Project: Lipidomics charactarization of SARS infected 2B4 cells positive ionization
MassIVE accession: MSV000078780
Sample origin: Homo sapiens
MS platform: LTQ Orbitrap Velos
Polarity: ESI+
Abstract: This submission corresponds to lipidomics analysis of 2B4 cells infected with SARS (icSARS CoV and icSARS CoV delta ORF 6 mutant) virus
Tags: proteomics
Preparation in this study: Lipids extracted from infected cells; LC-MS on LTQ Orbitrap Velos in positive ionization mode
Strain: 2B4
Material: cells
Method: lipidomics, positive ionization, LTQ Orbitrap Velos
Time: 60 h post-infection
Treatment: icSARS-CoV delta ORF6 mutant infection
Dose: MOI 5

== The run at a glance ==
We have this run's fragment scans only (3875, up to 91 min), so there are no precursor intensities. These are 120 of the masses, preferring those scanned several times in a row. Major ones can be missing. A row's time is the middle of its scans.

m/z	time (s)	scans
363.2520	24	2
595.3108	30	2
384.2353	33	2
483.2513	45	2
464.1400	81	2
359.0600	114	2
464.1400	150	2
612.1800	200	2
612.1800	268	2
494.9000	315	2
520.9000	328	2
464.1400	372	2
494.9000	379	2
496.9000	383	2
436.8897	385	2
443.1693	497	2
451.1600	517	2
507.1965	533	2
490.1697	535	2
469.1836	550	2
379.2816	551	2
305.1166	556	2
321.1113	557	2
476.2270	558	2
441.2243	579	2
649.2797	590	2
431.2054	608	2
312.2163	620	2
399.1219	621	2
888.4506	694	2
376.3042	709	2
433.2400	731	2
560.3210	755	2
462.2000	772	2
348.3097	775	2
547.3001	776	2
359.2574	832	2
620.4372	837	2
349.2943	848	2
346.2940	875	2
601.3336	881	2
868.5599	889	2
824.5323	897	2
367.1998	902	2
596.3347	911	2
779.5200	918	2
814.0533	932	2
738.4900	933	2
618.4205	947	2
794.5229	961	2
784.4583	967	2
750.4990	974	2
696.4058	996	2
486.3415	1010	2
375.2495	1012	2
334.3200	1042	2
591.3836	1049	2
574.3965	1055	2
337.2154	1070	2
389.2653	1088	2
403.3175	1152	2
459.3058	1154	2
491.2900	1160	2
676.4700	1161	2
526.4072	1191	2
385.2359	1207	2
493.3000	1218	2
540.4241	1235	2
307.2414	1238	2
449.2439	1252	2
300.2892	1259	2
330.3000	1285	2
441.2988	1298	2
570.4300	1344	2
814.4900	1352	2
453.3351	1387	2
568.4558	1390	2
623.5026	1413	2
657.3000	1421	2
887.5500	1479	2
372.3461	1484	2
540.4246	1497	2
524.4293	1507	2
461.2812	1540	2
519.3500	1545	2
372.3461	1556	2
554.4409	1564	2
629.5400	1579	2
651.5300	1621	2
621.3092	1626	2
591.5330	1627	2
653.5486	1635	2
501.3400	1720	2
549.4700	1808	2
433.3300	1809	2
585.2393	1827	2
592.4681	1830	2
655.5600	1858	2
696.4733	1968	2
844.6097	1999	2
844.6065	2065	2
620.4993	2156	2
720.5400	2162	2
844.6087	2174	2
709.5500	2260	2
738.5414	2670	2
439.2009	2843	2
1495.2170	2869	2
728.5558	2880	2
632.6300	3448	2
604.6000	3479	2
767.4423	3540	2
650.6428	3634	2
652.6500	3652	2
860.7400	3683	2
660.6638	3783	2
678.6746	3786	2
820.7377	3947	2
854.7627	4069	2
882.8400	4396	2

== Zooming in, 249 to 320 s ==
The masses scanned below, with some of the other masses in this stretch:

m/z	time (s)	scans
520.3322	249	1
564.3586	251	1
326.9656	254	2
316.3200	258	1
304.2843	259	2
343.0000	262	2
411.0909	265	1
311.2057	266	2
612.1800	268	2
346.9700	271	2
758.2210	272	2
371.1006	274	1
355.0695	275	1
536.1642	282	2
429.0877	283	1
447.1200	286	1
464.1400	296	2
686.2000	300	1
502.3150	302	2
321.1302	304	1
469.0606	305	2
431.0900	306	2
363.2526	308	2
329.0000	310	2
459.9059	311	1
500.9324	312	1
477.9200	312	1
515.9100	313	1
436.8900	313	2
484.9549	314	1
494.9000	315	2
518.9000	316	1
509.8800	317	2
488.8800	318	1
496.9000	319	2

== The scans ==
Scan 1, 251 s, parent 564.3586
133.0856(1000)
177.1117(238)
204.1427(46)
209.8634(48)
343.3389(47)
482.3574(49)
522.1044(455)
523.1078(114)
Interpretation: Likely dodecaethylene glycol, OCCOCCOCCOCCOCCOCCOCCOCCOCCOCCOCCOCCO (C24H50O13, [M+NH4]+). (p = 0.82). Likely class: Organooxygen compounds.
Structure candidates for C24H50O13 [M+NH4]+, most likely first:
dodecaethylene glycol, OCCOCCOCCOCCOCCOCCOCCOCCOCCOCCOCCOCCO: 0.82
other: 0.18
Peaks:
133.0856 = C6H13O3+ (piece *CCOCCOCCO)
177.1117 = C8H17O4+ (piece *CCOCCOCCOCCO)

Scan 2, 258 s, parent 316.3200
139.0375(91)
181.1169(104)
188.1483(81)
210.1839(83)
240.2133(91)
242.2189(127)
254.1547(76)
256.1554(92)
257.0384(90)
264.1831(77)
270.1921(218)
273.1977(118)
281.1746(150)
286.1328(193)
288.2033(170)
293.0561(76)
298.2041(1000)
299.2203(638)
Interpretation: Tentative composition C19H42NO2+. Much of the strong signal is not assigned to this ion.

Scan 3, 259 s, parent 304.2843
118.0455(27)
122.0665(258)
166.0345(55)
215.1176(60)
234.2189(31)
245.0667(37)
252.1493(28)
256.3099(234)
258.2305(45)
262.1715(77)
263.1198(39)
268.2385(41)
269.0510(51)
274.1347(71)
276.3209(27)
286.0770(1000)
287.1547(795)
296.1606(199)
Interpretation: The ion is C17H38NO3+. This scan alone may not settle the call. Much of the strong signal is not assigned to this ion.

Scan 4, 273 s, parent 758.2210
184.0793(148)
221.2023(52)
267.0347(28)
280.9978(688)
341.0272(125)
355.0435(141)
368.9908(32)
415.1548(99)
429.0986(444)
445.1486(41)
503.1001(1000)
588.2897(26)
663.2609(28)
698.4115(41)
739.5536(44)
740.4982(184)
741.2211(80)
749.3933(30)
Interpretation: Reads as siloxane background ion. This scan alone may not settle the call. (p = 0.93)

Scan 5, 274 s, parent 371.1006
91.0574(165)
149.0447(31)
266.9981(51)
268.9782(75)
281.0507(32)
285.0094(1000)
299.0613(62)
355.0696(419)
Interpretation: Reads as siloxane background ion. This scan alone may not settle the call. (p = 0.93)

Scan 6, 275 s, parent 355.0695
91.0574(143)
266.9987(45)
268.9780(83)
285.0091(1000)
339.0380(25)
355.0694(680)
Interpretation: Reads as siloxane background ion. (p = 0.95)

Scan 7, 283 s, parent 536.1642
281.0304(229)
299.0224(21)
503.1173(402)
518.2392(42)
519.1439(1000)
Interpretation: Reads as siloxane background ion. This scan alone may not settle the call. (p = 0.93)

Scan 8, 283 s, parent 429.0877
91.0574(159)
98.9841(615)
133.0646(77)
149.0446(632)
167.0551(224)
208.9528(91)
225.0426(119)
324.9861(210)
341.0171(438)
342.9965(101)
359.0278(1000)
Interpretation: Reads as siloxane background ion. (p = 0.95)

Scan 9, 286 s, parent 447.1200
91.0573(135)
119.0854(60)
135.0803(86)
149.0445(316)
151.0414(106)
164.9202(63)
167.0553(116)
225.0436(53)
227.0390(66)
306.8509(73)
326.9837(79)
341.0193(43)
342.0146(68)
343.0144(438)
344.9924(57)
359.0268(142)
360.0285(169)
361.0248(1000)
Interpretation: Small ions: 119.0854 C9H11+. Ranked ion formulas (unconfirmed): C21H23N2O7S+ 0.10. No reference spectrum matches.

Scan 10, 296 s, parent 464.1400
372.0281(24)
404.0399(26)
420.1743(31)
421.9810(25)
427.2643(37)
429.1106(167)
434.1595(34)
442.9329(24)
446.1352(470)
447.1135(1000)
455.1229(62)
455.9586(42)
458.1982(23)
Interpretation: Tentative composition C25H20F2N3O4+. (p = 0.58).
Peaks:
447.1135 = C25H17F2N2O4+ loss of NH3

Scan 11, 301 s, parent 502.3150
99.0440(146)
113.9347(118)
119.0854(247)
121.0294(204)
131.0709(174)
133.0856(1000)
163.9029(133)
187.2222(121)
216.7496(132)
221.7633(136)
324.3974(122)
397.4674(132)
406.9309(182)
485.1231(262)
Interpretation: Small ions: 131.0709 C6H11O3+, 119.0854 C9H11+. Ranked ion formulas (unconfirmed): C22H49NO9P+ 0.09; C29H44NO6+ 0.08. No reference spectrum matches.

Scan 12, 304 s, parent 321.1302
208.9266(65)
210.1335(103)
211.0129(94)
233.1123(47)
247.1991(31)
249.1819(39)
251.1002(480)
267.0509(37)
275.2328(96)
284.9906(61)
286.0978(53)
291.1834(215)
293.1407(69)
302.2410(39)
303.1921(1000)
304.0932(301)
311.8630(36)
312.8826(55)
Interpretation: Tentative composition C15H22NaO6+. This scan alone may not settle the call. Much of the strong signal is not assigned to this ion.

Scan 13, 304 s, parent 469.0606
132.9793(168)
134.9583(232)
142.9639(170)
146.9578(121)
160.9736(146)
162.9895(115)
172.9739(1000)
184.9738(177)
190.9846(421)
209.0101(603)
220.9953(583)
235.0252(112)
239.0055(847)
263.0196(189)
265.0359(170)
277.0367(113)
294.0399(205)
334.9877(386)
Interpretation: Reads as metal adduct ion. (p = 0.51)

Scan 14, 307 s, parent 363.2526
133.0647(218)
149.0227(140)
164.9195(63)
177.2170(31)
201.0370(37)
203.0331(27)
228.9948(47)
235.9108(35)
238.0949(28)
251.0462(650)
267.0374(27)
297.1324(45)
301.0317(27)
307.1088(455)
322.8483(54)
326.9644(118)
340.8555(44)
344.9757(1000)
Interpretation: Tentative composition C22H35O4+. Much of the strong signal is not assigned to this ion.

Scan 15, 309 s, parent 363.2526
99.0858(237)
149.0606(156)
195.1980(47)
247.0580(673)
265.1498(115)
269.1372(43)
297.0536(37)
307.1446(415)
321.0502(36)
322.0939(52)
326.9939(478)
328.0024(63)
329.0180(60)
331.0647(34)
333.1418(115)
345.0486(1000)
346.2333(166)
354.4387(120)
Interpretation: Tentative composition C22H35O4+. This scan alone may not settle the call. Much of the strong signal is not assigned to this ion.

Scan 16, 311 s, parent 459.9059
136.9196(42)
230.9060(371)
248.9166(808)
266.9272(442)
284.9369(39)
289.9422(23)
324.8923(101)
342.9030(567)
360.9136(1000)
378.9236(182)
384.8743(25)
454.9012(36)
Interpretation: Reads as inorganic or metal-containing ion. (p = 0.80)

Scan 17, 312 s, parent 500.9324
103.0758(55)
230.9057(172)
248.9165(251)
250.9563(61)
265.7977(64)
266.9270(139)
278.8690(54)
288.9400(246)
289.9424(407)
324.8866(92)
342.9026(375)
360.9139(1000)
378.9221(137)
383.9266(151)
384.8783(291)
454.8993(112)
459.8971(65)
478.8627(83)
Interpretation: Reads as inorganic or metal-containing ion. (p = 0.80)

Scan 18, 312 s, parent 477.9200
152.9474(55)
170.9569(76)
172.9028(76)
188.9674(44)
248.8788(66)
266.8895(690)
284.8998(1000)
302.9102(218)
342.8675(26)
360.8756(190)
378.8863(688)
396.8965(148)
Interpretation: Reads as inorganic or metal-containing ion. (p = 0.80)

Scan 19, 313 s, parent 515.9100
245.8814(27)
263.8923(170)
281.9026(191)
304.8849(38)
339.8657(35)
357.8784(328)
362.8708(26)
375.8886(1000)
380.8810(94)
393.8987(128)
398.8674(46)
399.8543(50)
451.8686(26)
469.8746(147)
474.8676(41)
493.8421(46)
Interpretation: Reads as inorganic or metal-containing ion. (p = 0.80)

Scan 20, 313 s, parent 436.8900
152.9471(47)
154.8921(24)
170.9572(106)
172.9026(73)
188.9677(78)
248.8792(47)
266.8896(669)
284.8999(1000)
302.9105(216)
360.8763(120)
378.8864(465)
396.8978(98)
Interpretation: Reads as inorganic or metal-containing ion. (p = 0.80)

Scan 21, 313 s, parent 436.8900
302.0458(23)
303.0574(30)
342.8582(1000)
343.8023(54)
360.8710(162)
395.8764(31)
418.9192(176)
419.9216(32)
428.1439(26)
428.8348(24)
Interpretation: Reads as inorganic or metal-containing ion. (p = 0.65)

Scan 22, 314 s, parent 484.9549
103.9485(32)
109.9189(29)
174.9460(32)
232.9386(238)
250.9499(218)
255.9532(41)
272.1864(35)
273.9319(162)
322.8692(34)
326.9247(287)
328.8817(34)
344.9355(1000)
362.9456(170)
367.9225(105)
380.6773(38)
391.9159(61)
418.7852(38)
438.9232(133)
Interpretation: Reads as inorganic or metal-containing ion. (p = 0.80)

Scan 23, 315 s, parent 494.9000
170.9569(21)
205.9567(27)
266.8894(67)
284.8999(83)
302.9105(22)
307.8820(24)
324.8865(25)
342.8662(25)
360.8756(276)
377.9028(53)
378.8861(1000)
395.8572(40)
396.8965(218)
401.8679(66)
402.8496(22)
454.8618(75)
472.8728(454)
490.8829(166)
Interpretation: Reads as inorganic or metal-containing ion. (p = 0.80)

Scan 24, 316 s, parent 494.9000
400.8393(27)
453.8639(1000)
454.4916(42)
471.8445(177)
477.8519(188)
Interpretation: Reads as inorganic or metal-containing ion. (p = 0.65)

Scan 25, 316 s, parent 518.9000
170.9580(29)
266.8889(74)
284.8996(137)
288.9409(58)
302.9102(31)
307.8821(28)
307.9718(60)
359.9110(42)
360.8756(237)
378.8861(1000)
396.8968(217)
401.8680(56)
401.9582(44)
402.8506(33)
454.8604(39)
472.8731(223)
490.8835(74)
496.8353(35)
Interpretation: Reads as inorganic or metal-containing ion. (p = 0.80)

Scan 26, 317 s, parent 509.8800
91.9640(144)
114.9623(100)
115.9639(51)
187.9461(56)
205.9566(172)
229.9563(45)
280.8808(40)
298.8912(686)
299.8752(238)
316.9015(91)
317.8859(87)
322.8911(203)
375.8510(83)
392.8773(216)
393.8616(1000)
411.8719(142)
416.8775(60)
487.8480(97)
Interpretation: Reads as inorganic or metal-containing ion. (p = 0.80)

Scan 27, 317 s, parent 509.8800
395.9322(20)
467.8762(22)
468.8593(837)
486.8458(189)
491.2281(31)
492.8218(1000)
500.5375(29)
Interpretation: Reads as inorganic or metal-containing ion. This scan alone may not settle the call. (p = 0.78)

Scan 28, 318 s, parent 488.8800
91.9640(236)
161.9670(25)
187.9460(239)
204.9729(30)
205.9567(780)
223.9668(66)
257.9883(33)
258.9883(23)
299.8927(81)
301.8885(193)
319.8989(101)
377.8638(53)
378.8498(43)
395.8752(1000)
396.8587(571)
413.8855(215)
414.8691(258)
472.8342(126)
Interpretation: Reads as inorganic or metal-containing ion. (p = 0.80)

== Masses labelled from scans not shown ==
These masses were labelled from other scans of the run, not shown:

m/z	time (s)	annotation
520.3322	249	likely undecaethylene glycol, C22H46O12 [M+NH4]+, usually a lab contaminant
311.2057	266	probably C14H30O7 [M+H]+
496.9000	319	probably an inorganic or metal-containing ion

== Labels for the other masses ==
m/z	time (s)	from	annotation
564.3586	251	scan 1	likely dodecaethylene glycol, C24H50O13 [M+NH4]+, usually a lab contaminant
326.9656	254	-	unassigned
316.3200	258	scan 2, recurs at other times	tentatively C19H42NO2+ (the spectrum may be mixed) (perhaps background, or a peak's tail)
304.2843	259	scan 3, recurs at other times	probably C17H38NO3+ (the spectrum may be mixed) (perhaps background, or a peak's tail)
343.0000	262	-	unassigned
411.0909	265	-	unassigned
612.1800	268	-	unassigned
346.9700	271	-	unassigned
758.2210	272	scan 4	probably a siloxane background ion
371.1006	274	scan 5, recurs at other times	probably a siloxane background ion (perhaps background, or a peak's tail)
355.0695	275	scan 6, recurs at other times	probably a siloxane background ion (perhaps background, or a peak's tail)
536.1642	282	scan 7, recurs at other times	probably a siloxane background ion (perhaps background, or a peak's tail)
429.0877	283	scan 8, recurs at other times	probably a siloxane background ion (perhaps background, or a peak's tail)
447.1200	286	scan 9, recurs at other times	unassigned (perhaps background, or a peak's tail)
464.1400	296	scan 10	tentatively C25H20F2N3O4+
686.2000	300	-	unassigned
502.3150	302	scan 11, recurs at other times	unassigned (perhaps background, or a peak's tail)
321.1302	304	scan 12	tentatively C15H22NaO6+ (the spectrum may be mixed)
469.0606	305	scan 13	probably a metal adduct ion
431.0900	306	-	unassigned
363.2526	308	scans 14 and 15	tentatively C22H35O4+ (the spectrum may be mixed)
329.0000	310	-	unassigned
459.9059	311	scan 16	probably an inorganic or metal-containing ion
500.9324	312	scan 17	probably an inorganic or metal-containing ion
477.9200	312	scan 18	probably an inorganic or metal-containing ion
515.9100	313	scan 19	probably an inorganic or metal-containing ion
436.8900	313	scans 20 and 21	probably an inorganic or metal-containing ion
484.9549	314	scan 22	probably an inorganic or metal-containing ion
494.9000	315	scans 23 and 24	probably an inorganic or metal-containing ion
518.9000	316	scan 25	probably an inorganic or metal-containing ion
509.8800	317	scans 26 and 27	probably an inorganic or metal-containing ion
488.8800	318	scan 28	probably an inorganic or metal-containing ion